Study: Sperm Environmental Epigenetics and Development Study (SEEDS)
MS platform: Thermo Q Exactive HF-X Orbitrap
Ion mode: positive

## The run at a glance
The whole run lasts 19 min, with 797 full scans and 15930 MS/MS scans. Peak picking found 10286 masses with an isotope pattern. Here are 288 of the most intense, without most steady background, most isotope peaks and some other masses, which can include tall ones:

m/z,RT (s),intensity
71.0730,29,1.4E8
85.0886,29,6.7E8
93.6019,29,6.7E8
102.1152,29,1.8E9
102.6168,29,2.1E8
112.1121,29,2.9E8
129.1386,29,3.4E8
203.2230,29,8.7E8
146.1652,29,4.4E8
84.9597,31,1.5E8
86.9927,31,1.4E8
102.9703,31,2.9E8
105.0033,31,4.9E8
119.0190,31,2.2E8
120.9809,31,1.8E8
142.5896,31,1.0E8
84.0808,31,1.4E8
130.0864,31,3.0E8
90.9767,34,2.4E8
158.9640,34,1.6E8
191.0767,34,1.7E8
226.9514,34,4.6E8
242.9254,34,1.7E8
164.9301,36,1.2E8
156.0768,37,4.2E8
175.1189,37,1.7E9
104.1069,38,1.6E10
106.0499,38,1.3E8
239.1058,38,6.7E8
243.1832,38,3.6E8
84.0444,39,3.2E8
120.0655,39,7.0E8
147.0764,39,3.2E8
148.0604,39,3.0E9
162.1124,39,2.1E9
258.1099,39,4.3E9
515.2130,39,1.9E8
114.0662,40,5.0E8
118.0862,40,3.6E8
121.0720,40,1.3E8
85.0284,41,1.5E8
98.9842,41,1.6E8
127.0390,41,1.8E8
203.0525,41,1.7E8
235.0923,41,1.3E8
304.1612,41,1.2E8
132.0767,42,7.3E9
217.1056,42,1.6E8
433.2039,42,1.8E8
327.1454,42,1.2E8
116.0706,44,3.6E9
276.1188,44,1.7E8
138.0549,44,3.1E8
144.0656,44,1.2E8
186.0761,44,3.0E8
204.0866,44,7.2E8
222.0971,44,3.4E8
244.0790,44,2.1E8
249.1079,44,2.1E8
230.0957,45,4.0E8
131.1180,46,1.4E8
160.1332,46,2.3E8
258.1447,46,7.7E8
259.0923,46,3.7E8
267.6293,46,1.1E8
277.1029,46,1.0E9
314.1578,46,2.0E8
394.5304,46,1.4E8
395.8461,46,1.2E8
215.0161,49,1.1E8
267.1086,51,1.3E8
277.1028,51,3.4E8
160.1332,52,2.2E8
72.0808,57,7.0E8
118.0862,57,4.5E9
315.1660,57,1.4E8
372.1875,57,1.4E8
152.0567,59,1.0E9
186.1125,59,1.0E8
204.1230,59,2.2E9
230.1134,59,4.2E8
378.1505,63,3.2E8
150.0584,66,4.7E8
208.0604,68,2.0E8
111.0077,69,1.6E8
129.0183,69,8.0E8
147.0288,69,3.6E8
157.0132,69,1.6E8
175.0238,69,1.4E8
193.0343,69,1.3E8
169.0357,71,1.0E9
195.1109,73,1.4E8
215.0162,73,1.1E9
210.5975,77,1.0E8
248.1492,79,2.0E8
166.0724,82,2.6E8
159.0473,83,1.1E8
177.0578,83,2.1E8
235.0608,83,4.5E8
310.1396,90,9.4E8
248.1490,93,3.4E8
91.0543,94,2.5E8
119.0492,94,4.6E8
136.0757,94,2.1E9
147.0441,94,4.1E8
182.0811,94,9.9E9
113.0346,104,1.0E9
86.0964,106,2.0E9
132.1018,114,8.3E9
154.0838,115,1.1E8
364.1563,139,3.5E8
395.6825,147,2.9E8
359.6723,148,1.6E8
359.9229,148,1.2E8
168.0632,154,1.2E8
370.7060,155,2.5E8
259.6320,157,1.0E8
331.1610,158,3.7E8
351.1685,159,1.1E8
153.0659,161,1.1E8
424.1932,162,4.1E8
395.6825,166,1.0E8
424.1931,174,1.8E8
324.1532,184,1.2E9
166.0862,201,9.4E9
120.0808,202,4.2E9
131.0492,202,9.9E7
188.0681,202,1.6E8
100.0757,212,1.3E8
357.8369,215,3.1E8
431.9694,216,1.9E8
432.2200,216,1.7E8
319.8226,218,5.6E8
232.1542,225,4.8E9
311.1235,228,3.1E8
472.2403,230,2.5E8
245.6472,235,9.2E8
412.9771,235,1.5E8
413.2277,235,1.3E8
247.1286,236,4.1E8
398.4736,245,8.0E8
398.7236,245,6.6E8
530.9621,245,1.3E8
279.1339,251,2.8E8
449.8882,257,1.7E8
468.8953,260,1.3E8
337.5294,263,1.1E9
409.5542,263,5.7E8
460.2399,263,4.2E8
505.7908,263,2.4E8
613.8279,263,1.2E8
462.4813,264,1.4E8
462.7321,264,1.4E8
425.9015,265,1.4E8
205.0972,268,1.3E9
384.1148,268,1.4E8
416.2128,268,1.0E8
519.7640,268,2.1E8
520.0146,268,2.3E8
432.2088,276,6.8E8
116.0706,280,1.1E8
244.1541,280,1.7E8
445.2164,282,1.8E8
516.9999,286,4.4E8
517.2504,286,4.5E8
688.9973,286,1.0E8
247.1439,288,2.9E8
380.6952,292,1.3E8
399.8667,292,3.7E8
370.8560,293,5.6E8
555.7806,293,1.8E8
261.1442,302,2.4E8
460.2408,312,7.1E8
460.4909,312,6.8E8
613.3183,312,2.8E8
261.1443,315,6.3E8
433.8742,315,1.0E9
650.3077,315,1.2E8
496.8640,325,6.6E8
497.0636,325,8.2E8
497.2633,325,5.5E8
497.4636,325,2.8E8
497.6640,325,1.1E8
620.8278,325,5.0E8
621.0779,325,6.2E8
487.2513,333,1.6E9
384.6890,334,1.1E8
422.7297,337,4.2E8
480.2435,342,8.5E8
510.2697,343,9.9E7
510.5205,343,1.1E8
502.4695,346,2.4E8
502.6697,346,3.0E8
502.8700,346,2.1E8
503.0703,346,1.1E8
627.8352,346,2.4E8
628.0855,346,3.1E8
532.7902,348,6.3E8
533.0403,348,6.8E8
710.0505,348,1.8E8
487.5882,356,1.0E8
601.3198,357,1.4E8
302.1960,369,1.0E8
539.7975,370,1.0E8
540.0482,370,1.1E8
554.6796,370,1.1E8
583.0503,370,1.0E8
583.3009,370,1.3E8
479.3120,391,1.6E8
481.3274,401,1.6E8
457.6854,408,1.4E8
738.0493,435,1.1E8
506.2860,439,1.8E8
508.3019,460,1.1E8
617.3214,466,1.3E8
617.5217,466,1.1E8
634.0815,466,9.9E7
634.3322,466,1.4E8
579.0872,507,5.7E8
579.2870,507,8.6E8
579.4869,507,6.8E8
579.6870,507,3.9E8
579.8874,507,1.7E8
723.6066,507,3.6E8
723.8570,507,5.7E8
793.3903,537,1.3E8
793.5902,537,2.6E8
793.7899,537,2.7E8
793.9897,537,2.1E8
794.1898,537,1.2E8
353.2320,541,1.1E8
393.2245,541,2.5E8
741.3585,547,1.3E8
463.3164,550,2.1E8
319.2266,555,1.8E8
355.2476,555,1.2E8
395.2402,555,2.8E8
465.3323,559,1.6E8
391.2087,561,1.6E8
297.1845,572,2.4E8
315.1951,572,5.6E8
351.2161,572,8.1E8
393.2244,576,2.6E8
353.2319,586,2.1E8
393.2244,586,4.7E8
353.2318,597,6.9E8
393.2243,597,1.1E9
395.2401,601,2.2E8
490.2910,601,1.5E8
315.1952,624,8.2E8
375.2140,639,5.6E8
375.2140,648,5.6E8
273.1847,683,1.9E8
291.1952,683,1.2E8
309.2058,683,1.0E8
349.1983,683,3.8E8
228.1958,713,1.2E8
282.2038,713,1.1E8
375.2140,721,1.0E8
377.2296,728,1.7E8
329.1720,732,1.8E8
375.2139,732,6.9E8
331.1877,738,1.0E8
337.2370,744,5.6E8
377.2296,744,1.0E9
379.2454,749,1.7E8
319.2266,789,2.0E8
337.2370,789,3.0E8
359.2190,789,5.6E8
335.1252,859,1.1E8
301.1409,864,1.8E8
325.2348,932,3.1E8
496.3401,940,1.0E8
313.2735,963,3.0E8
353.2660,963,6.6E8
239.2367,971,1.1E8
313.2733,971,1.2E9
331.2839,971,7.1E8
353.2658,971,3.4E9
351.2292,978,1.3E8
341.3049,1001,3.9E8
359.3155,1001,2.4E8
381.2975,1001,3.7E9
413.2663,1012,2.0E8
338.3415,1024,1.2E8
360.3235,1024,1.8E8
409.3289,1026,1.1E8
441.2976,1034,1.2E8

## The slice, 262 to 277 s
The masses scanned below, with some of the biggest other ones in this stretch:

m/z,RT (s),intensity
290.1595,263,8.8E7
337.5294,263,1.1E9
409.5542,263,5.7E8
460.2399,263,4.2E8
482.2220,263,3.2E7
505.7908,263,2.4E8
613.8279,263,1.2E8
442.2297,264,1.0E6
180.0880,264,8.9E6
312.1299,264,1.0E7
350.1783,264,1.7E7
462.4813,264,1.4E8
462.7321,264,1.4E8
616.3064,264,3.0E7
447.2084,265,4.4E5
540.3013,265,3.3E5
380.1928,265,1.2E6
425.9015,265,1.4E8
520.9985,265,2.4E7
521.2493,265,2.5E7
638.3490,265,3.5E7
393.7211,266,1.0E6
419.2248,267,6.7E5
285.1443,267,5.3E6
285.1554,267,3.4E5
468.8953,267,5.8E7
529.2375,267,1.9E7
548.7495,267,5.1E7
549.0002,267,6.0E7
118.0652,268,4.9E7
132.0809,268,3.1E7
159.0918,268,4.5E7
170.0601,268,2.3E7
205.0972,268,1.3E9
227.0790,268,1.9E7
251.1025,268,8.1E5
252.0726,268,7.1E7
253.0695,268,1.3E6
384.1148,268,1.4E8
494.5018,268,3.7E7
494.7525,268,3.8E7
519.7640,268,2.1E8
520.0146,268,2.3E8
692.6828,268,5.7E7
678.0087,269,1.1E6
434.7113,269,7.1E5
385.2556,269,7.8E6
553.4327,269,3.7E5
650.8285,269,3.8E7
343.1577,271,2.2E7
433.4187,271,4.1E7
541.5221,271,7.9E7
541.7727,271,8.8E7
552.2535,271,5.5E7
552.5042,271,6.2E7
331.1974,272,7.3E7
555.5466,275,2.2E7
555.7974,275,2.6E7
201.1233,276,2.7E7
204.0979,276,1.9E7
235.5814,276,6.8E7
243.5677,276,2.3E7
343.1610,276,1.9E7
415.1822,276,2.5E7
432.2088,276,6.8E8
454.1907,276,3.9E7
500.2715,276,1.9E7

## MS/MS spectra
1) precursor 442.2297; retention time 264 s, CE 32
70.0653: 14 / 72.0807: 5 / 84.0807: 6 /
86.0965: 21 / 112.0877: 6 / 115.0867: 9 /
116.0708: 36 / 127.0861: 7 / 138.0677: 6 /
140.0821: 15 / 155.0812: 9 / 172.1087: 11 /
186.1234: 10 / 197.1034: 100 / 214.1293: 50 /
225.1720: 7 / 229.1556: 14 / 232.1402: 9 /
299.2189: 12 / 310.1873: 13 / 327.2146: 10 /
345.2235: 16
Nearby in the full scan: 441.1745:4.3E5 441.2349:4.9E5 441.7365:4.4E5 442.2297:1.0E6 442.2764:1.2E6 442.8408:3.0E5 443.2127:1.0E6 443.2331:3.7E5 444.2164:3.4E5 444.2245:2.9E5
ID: Composition C19H32N5O7+; not identified further. This ion alone may not settle the call. Confidence 0.90.
Annotated peaks: m/z 70.0653 C4H8N+; m/z 72.0807 C4H10N+; m/z 84.0807 C5H10N+; m/z 86.0965 C5H12N+; m/z 112.0877 C5H10N3+; m/z 115.0867 C5H11N2O+; m/z 116.0708 C5H10NO2+; m/z 127.0861 C6H11N2O+; m/z 140.0821 C6H10N3O+; m/z 155.0812 C7H11N2O2+; m/z 172.1087 C7H14N3O2+; m/z 186.1234 C8H16N3O2+; m/z 197.1034 C8H13N4O2+; m/z 214.1293 C8H16N5O2+; m/z 225.1720 C11H21N4O+; m/z 229.1556 C11H21N2O3+; m/z 232.1402 C8H18N5O3+; m/z 310.1873 C14H24N5O3+

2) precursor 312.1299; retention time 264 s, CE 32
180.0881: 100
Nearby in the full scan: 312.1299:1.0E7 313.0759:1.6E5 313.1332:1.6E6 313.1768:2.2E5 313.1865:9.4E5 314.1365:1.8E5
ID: Ion C12H18N5O5+, likely [M+H]+ of C12H17N5O5; structure open. A better scan would help confirm this. Confidence 0.77.
Ranked candidates for C12H17N5O5 [M+H]+: N2,N2-Dimethylguanosine, CN(C)c1nc2c(ncn2C2OC(CO)C(O)C2O)c(=O)[nH]1, p=0.19; CCNc1nc2c(=O)[nH]cnc2n1C1OC(CO)C(O)C1O, p=0.03; none of these, p=0.78
Annotated peaks: m/z 180.0881 C7H10N5O+

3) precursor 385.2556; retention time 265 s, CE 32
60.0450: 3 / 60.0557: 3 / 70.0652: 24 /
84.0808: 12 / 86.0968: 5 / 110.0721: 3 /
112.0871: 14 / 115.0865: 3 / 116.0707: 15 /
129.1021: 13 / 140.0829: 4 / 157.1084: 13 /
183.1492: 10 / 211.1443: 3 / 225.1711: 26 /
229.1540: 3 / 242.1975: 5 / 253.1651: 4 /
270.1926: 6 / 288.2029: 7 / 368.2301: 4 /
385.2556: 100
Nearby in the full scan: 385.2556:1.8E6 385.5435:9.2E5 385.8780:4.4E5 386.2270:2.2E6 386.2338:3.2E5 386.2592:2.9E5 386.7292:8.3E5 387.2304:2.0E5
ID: [M+H]+ of C17H32N6O4; a weak lead is Arg-Ile-Pro, CCC(C)C(NC(=O)C(N)CCCN=C(N)N)C(=O)N1CCCC1C(=O)O or something close to it. Confidence 0.50. Likely class: Carboxylic acids and derivatives.
Annotated peaks: m/z 60.0450 C2H6NO+; m/z 70.0652 C4H8N+; m/z 84.0808 C5H10N+; m/z 86.0968 C5H12N+; m/z 110.0721 C5H8N3+; m/z 112.0871 C5H10N3+; m/z 115.0865 C5H11N2O+; m/z 116.0707 C5H10NO2+; m/z 129.1021 C6H13N2O+; m/z 157.1084 C6H13N4O+; m/z 183.1492 C10H19N2O+; m/z 211.1443 C11H19N2O2+; m/z 225.1711 C11H21N4O+; m/z 229.1540 C11H21N2O3+; m/z 242.1975 C11H24N5O+; m/z 253.1651 C12H21N4O2+; m/z 270.1926 C12H24N5O2+; m/z 288.2029 C12H26N5O3+; m/z 368.2301 C17H30N5O4+; m/z 385.2556 precursor

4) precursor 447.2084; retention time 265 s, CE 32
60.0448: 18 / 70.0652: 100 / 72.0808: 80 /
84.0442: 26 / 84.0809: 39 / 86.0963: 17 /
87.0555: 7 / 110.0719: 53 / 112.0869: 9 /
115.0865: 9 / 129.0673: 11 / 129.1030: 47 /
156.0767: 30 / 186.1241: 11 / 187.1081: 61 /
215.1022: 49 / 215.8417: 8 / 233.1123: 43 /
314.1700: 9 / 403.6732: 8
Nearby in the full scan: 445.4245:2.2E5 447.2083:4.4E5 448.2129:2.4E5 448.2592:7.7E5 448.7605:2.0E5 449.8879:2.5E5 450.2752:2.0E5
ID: Low-mass fragments fit 156.0767 C6H10N3O2+, 115.0865 C5H11N2O+, 112.0869 C5H10N3+, 87.0555 C3H7N2O+, 86.0963 C5H12N+, 84.0809 C5H10N+, 84.0442 C4H6NO+, 72.0808 C4H10N+, 70.0652 C4H8N+, 60.0448 C2H6NO+. Often a marker: 86.0963 (leucine or isoleucine immonium), 84.0809 (lysine or pipecolate immonium), 84.0442 (glutamate or glutamine fragment); isomers are possible. Formula: undetermined. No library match.

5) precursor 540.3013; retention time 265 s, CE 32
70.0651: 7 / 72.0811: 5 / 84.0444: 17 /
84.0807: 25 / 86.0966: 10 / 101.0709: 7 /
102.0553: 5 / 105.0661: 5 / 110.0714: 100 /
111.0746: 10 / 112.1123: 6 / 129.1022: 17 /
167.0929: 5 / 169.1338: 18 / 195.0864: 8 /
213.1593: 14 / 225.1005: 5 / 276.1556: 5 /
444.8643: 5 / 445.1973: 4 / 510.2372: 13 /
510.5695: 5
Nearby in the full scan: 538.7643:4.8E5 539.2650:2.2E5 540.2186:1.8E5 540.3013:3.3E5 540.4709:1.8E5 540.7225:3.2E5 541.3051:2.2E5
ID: Low-mass fragments fit 169.1338 C9H17N2O+, 129.1022 C6H13N2O+, 112.1123 C7H14N+, 110.0714 C5H8N3+, 105.0661 C3H9N2O2+, 102.0553 C4H8NO2+, 101.0709 C4H9N2O+, 86.0966 C5H12N+, 84.0807 C5H10N+, 84.0444 C4H6NO+, 72.0811 C4H10N+, 70.0651 C4H8N+. Often a marker: 110.0714 (histidine immonium), 84.0807 (lysine or pipecolate immonium), 84.0444 (glutamate or glutamine fragment); isomers are possible. Formula: undetermined. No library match. The spectrum may be mixed.

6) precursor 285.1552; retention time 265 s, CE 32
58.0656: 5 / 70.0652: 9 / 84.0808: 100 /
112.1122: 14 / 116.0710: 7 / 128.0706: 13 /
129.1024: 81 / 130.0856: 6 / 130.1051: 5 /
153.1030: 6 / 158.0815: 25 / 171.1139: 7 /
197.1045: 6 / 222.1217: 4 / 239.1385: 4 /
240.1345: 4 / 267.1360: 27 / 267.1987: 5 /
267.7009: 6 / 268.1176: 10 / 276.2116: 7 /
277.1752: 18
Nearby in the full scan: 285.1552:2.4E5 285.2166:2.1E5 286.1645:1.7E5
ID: Low-mass fragments fit 158.0815 C7H12NO3+, 129.1024 C6H13N2O+, 128.0706 C6H10NO2+, 116.0710 C5H10NO2+, 112.1122 C7H14N+, 84.0808 C5H10N+, 70.0652 C4H8N+, 58.0656 C3H8N+. Often a marker: 84.0808 (lysine or pipecolate immonium); isomers are possible. Ranked ion formulas (unconfirmed): C12H21N4O4+ 0.16. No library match.

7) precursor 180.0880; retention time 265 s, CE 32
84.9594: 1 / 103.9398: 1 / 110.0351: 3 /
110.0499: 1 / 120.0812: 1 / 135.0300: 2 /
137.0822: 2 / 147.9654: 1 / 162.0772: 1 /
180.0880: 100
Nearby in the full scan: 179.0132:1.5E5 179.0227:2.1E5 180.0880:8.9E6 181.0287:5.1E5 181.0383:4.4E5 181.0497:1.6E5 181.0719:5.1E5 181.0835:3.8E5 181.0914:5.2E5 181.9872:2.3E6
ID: Comes out with scan 2, which has this ion among its fragments, so it may be a piece broken off in the ion source. Without that clue: [M+H]+ of C7H9N5O; best candidate, uncertain: CN(C)c1nc2nc[nH]c2c(=O)[nH]1. Confidence 0.57.
Ranked candidates for C7H9N5O [M+H]+: CN(C)c1nc2nc[nH]c2c(=O)[nH]1, p=0.57; 6-(dimethylamino)-3,7-dihydropurin-2-one, CN(C)c1nc(=O)[nH]c2nc[nH]c12, p=0.04; none of these, p=0.39
Annotated peaks: m/z 110.0351 C4H4N3O+; m/z 135.0300 C5H3N4O+; m/z 137.0822 C6H9N4+; m/z 162.0772 C7H8N5+; m/z 180.0880 precursor

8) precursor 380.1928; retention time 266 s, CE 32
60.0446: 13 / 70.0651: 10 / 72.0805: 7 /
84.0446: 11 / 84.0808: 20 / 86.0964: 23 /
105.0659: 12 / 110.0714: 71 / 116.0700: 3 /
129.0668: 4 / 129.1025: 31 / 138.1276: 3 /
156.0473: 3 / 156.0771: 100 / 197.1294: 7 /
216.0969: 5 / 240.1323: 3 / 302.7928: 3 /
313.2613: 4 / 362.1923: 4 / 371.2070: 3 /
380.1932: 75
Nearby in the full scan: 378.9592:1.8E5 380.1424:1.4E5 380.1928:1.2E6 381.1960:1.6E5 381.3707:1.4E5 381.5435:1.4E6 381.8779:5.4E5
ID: Ion formula probably C17H26N5O5+. Confidence 0.74.
Annotated peaks: m/z 60.0446 C2H6NO+; m/z 70.0651 C4H8N+; m/z 72.0805 C4H10N+; m/z 84.0446 C4H6NO+; m/z 84.0808 C5H10N+; m/z 86.0964 C5H12N+; m/z 105.0659 C3H9N2O2+; m/z 110.0714 C5H8N3+; m/z 129.1025 C6H13N2O+; m/z 156.0771 C6H10N3O2+; m/z 197.1294 C10H17N2O2+; m/z 380.1932 precursor

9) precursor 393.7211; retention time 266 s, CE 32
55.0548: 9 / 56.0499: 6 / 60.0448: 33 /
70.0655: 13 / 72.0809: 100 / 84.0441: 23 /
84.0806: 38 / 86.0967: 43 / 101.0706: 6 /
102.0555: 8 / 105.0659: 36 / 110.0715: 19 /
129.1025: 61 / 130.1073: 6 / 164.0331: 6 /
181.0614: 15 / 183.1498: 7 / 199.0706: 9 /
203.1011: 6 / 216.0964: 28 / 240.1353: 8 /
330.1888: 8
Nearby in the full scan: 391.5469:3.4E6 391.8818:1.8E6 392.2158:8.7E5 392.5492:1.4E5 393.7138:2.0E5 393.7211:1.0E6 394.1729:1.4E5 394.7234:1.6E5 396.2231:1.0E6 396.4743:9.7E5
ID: Low-mass fragments fit 129.1025 C6H13N2O+, 110.0715 C5H8N3+, 105.0659 C3H9N2O2+, 102.0555 C4H8NO2+, 101.0706 C4H9N2O+, 86.0967 C5H12N+, 84.0806 C5H10N+, 84.0441 C4H6NO+, 72.0809 C4H10N+, 70.0655 C4H8N+, 60.0448 C2H6NO+, 56.0499 C3H6N+, 55.0548 C4H7+. Often a marker: 110.0715 (histidine immonium), 86.0967 (leucine or isoleucine immonium), 84.0806 (lysine or pipecolate immonium); isomers are possible. Formula: undetermined. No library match.

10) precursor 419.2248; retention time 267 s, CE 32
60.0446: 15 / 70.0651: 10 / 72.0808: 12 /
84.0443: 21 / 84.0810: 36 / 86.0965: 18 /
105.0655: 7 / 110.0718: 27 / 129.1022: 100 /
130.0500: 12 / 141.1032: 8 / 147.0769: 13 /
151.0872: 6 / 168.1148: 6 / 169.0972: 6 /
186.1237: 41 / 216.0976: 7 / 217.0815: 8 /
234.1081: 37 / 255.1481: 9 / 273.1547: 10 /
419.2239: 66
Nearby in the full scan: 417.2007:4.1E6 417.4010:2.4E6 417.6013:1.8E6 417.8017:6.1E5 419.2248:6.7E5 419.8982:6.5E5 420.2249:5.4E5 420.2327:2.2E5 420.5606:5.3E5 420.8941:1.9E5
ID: Low-mass fragments fit 169.0972 C8H13N2O2+, 151.0872 C8H11N2O+, 147.0769 C5H11N2O3+, 130.0500 C5H8NO3+, 129.1022 C6H13N2O+, 105.0655 C3H9N2O2+, 86.0965 C5H12N+, 84.0810 C5H10N+, 84.0443 C4H6NO+, 72.0808 C4H10N+, 70.0651 C4H8N+, 60.0446 C2H6NO+. Often a marker: 86.0965 (leucine or isoleucine immonium), 84.0810 (lysine or pipecolate immonium), 84.0443 (glutamate or glutamine fragment); isomers are possible. Formula: undetermined. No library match.

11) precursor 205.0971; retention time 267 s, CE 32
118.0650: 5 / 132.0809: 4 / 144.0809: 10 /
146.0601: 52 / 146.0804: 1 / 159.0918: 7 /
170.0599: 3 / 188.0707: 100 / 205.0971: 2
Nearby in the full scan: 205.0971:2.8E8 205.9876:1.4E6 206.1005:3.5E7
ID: [M+H]+, C11H12N2O2, NC(Cc1c[nH]c2ccccc12)C(=O)O, Tryptophan [level 2] Alternative with the same formula: O=C(O)CNCc1c[nH]c2ccccc12. Compound class: Indoles and derivatives.
Annotated peaks: m/z 118.0650 C8H8N+; m/z 132.0809 C9H10N+; m/z 144.0809 C10H10N+; m/z 146.0601 C9H8NO+; m/z 159.0918 C10H11N2+; m/z 170.0599 C11H8NO+; m/z 188.0707 C11H10NO2+; m/z 205.0971 precursor

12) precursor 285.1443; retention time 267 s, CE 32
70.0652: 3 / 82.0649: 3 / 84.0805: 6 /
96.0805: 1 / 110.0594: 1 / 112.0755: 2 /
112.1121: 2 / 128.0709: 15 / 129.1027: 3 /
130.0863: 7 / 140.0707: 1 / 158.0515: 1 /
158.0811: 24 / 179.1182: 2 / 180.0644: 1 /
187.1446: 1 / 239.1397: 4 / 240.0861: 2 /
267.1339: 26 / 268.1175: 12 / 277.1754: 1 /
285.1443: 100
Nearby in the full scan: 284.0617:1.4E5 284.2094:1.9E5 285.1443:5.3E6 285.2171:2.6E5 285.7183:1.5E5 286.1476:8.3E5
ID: Composition C13H21N2O5+; not identified further. Confidence 0.95. Likely class: Carboxylic acids and derivatives.
Annotated peaks: m/z 70.0652 C4H8N+; m/z 82.0649 C5H8N+; m/z 84.0805 C5H10N+; m/z 110.0594 C6H8NO+; m/z 112.0755 C6H10NO+; m/z 112.1121 C7H14N+; m/z 128.0709 C6H10NO2+; m/z 129.1027 C6H13N2O+; m/z 130.0863 C6H12NO2+; m/z 140.0707 C7H10NO2+; m/z 158.0811 C7H12NO3+; m/z 179.1182 C10H15N2O+; m/z 187.1446 C9H19N2O2+; m/z 239.1397 C12H19N2O3+; m/z 240.0861 C11H14NO5+; m/z 267.1339 C13H19N2O4+; m/z 268.1175 C13H18NO5+; m/z 285.1443 precursor

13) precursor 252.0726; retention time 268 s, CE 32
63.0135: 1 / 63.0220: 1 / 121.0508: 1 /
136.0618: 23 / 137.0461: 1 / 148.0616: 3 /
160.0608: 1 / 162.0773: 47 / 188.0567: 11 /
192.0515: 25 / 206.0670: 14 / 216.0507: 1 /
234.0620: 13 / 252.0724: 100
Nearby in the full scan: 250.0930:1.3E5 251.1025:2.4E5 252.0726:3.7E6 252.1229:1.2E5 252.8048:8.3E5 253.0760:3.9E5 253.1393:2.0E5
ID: Composition C9H10N5O4+; not identified further. Confidence 1.00. Likely class: Carboxylic acids and derivatives.
Annotated peaks: m/z 136.0618 C5H6N5+; m/z 148.0616 C6H6N5+; m/z 162.0773 C7H8N5+; m/z 188.0567 C8H6N5O+; m/z 192.0515 C7H6N5O2+; m/z 206.0670 C8H8N5O2+; m/z 234.0620 C9H8N5O3+; m/z 252.0724 precursor

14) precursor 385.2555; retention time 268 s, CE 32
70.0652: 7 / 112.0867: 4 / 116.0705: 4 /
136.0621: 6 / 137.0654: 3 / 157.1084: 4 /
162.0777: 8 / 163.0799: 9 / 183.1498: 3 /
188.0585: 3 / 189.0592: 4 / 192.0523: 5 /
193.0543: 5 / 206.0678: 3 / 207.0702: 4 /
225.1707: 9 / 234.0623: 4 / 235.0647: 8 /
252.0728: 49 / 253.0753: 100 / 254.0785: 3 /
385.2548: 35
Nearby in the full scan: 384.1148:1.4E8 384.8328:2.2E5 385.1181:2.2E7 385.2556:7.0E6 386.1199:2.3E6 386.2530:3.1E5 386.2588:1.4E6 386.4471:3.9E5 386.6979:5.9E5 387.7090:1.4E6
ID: Ion formula probably C17H33N6O4+. Some main peaks are unassigned, so the spectrum may be mixed. The spectrum may be mixed.

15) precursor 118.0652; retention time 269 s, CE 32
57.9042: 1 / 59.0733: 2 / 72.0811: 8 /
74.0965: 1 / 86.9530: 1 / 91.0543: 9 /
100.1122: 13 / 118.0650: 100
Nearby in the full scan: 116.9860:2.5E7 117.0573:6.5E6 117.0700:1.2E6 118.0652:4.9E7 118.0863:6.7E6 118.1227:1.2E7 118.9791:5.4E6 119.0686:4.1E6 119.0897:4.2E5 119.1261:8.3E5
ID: Composition C8H8N+; not identified further.

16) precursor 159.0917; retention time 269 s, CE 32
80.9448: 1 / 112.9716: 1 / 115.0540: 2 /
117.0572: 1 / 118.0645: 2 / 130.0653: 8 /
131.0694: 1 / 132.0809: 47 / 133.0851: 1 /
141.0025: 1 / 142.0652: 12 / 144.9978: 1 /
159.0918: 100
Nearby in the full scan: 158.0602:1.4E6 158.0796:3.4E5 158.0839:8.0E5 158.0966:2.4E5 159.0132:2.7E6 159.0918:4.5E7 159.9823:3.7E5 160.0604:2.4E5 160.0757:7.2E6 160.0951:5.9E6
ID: Ion C10H11N2+, likely [M+H]+ of C10H10N2; structure open. Confidence 0.81.
Ranked candidates for C10H10N2 [M+H]+: 1,2,3,4-tetrahydropyrrolo[2,3-b]indole, c1ccc2c3c([nH]c2c1)NCC3, p=0.15; none of these, p=0.85
Annotated peaks: m/z 130.0653 C9H8N+; m/z 132.0809 C9H10N+; m/z 142.0652 C10H8N+; m/z 159.0918 precursor

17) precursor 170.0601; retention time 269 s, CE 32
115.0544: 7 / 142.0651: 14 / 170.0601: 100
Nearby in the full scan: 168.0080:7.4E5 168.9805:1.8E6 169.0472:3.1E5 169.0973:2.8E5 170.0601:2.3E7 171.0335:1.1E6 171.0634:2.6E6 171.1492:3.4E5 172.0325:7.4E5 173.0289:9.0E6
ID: Composition C11H8NO+; not identified further. Confidence 1.00.
Ranked candidates: 3-amino-2-naphthoic acid, Nc1cc2ccccc2cc1C(=O)O as [M+H-H2O]+, p=0.13; Indoleacrylic acid, O=C(O)C=Cc1c[nH]c2ccccc12 as [M+H-H2O]+, p=0.04; pyrrolo[1,2-a]indol-4-one, O=C1c2ccccc2-n2cccc21 as [M+H]+, p=0.04; 2H-indeno[1,2-c]pyrrol-4-one, O=C1c2ccccc2-c2c[nH]cc21 as [M+H]+, p=0.03; 1H-indeno[1,2-b]pyrrol-4-one, O=C1c2ccccc2-c2[nH]ccc21 as [M+H]+, p=0.03; none of these, p=0.73
Annotated peaks: m/z 115.0544 C9H7+; m/z 142.0651 C10H8N+; m/z 170.0601 precursor

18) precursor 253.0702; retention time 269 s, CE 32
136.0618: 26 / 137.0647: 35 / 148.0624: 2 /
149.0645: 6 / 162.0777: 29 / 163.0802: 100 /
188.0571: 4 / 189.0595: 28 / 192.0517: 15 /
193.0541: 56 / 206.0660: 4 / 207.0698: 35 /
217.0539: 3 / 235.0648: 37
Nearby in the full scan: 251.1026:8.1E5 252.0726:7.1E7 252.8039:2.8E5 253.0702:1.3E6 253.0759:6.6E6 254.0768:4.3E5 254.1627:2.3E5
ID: Low-mass fragments fit 162.0777 C7H8N5+, 136.0618 C5H6N5+. Often a marker: 136.0618 (protonated adenine); isomers are possible. Formula: undetermined. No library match. The spectrum may be mixed.

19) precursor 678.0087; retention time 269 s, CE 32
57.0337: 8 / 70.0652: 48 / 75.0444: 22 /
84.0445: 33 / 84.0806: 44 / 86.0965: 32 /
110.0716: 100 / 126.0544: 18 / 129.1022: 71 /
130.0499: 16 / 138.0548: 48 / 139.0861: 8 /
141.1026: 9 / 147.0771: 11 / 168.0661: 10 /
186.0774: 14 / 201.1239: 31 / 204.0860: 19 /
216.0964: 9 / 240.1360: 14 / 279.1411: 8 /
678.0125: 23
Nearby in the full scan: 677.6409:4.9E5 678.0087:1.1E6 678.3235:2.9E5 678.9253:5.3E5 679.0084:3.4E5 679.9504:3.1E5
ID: Low-mass fragments fit 168.0661 C8H10NO3+, 147.0771 C5H11N2O3+, 141.1026 C7H13N2O+, 138.0548 C7H8NO2+, 130.0499 C5H8NO3+, 129.1022 C6H13N2O+, 110.0716 C5H8N3+, 86.0965 C5H12N+, 84.0806 C5H10N+, 84.0445 C4H6NO+, 75.0444 C3H7O2+, 70.0652 C4H8N+, 57.0337 C3H5O+. Often a marker: 110.0716 (histidine immonium), 86.0965 (leucine or isoleucine immonium), 84.0806 (lysine or pipecolate immonium); isomers are possible. Formula: undetermined. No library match.

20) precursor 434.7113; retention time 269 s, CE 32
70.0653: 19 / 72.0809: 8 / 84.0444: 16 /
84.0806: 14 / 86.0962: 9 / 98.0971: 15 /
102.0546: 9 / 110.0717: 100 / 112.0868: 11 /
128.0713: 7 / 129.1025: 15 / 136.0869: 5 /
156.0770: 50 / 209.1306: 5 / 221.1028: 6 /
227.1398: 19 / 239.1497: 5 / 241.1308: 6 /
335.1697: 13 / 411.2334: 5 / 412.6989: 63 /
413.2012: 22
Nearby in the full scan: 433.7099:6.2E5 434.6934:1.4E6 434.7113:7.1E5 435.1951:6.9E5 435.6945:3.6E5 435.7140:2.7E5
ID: Low-mass fragments fit 156.0770 C6H10N3O2+, 136.0869 C7H10N3+, 129.1025 C6H13N2O+, 128.0713 C6H10NO2+, 112.0868 C5H10N3+, 110.0717 C5H8N3+, 102.0546 C4H8NO2+, 86.0962 C5H12N+, 84.0806 C5H10N+, 84.0444 C4H6NO+, 72.0809 C4H10N+, 70.0653 C4H8N+. Often a marker: 110.0717 (histidine immonium), 84.0444 (glutamate or glutamine fragment), 70.0653 (proline immonium); isomers are possible. Formula: undetermined. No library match. The spectrum may be mixed.

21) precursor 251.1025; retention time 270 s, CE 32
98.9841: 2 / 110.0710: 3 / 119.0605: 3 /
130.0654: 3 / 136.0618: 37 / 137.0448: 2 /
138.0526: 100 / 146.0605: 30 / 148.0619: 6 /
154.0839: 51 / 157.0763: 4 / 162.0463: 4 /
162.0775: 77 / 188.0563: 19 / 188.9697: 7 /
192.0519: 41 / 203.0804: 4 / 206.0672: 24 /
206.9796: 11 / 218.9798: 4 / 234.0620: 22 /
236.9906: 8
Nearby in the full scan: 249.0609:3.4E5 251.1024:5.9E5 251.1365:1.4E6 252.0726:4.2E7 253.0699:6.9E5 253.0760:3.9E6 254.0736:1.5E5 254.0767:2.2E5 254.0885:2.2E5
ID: Low-mass fragments fit 162.0775 C7H8N5+, 148.0619 C6H6N5+, 136.0618 C5H6N5+. Often a marker: 136.0618 (protonated adenine); isomers are possible. Formula: undetermined. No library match. The spectrum may be mixed.

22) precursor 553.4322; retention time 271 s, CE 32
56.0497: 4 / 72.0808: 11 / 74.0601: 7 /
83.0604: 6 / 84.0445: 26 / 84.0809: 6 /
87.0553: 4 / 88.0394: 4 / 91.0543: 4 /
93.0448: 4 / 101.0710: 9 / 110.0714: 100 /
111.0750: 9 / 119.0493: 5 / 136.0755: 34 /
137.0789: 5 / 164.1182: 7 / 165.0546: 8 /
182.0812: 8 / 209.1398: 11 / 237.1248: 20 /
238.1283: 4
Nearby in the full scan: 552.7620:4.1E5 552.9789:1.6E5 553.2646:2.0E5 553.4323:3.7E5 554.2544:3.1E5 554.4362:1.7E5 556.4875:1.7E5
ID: Ion formula probably C30H57N4O5+. This ion alone may not settle the call. Confidence 0.55. The spectrum may be mixed.
Annotated peaks: m/z 56.0497 C3H6N+; m/z 72.0808 C4H10N+; m/z 74.0601 C3H8NO+; m/z 83.0604 C4H7N2+; m/z 84.0445 C4H6NO+; m/z 84.0809 C5H10N+; m/z 87.0553 C3H7N2O+; m/z 88.0394 C3H6NO2+; m/z 91.0543 C7H7+; m/z 93.0448 C5H5N2+; m/z 101.0710 C4H9N2O+; m/z 110.0714 C5H8N3+; m/z 119.0493 C8H7O+; m/z 136.0755 C8H10NO+; m/z 164.1182 C9H14N3+; m/z 165.0546 C9H9O3+; m/z 182.0812 C9H12NO3+; m/z 209.1398 C10H17N4O+

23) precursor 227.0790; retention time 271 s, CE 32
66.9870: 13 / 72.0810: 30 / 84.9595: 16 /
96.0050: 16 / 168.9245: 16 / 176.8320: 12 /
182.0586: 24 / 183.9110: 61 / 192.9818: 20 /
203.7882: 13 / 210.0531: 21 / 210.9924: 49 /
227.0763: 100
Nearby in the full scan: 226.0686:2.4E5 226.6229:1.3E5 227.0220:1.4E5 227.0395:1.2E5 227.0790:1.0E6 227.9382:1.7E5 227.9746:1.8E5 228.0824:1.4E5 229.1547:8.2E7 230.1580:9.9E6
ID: Appears at about the same time as scan 11, and together they fit one molecule, C11H12N2O2, as [M+H]+ there and [M+Na]+ here. Without that clue: Neutral losses: NH3 to 210.0531, CH3NO to 182.0586. Low-mass fragments fit 72.0810 C4H10N+. Formula: undetermined. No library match.

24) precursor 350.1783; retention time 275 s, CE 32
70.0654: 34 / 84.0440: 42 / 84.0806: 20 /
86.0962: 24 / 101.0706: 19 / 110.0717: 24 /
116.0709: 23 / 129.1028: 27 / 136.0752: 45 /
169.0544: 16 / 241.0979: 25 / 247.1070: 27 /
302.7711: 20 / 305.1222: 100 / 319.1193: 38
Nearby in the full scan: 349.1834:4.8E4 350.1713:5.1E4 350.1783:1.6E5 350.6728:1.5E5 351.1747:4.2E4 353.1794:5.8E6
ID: Low-mass fragments fit 129.1028 C6H13N2O+, 116.0709 C5H10NO2+, 110.0717 C5H8N3+, 101.0706 C4H9N2O+, 86.0962 C5H12N+, 84.0806 C5H10N+, 84.0440 C4H6NO+, 70.0654 C4H8N+. Often a marker: 110.0717 (histidine immonium), 86.0962 (leucine or isoleucine immonium), 84.0806 (lysine or pipecolate immonium); isomers are possible. Formula: undetermined. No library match. The spectrum may be mixed.

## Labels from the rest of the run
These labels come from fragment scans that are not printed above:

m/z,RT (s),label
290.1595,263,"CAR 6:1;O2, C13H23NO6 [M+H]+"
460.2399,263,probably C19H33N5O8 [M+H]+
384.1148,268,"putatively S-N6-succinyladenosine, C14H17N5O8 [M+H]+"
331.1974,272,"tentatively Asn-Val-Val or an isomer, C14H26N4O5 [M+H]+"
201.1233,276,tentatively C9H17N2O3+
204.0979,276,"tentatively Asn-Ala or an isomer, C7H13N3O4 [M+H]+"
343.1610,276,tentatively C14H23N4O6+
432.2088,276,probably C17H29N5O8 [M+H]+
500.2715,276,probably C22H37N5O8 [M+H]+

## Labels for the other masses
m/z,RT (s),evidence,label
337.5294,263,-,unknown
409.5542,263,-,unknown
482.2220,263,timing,probably [M+Na]+ of the molecule that gives 460.2399 (C19H33N5O8)
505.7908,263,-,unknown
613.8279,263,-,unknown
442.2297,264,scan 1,probably C19H32N5O7+
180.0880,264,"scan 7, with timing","tentatively CN(C)c1nc2nc[nH]c2c(=O)[nH]1, C7H9N5O [M+H]+, though it may just be an in-source fragment of the molecule that gives 312.1299 (C12H17N5O5)"
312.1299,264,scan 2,probably C12H17N5O5 [M+H]+
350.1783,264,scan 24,unknown
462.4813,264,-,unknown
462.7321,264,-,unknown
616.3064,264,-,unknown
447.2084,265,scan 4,unknown
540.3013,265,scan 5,unknown
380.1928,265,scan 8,tentatively C17H26N5O5+
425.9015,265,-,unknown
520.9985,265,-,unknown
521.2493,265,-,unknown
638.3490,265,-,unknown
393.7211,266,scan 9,unknown
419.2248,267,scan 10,unknown
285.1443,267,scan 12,C13H21N2O5+
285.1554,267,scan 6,unknown
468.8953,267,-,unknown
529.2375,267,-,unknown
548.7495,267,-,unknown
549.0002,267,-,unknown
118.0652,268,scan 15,probably C8H8N+
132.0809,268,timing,probably an in-source fragment of the molecule that gives 159.0918 (C10H10N2)
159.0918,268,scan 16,probably C10H10N2 [M+H]+
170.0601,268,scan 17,C11H8NO+
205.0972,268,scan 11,"putatively Tryptophan or an isomer, C11H12N2O2 [M+H]+"
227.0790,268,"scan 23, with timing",probably [M+Na]+ of the molecule that gives 205.0972 (putatively Tryptophan or an isomer)
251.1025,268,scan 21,unknown
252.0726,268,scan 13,C9H10N5O4+
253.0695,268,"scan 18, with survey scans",probably an isotope peak of 252.0726
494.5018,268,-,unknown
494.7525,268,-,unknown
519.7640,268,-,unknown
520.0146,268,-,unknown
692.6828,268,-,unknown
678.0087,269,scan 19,unknown
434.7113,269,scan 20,unknown
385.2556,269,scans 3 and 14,"tentatively Arg-Ile-Pro or an isomer, C17H32N6O4 [M+H]+"
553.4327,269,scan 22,tentatively C30H57N4O5+ (the spectrum may be mixed)
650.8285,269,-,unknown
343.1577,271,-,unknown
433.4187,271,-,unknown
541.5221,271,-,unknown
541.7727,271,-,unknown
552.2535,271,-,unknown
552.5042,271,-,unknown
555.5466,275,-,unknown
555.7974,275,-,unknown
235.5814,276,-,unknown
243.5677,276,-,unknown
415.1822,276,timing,probably [M+H-NH3]+ of the molecule that gives 432.2088 (C17H29N5O8)
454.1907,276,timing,probably [M+Na]+ of the molecule that gives 432.2088 (C17H29N5O8)

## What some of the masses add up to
- At 263 s, 2 masses probably come from one molecule, C19H33N5O8: 460.2399 [M+H]+ and 482.2220 [M+Na]+.
- At 268 s, 2 masses probably come from one molecule, putatively Tryptophan or an isomer (C11H12N2O2): 205.0972 [M+H]+ and 227.0790 [M+Na]+.
- At 268 s, 2 masses probably come from one molecule, C10H10N2: 159.0918 [M+H]+ and 132.0809 fragment.
- At 276 s, 3 masses probably come from one molecule, C17H29N5O8: 432.2088 [M+H]+, 454.1907 [M+Na]+ and 415.1822 [M+H-NH3]+.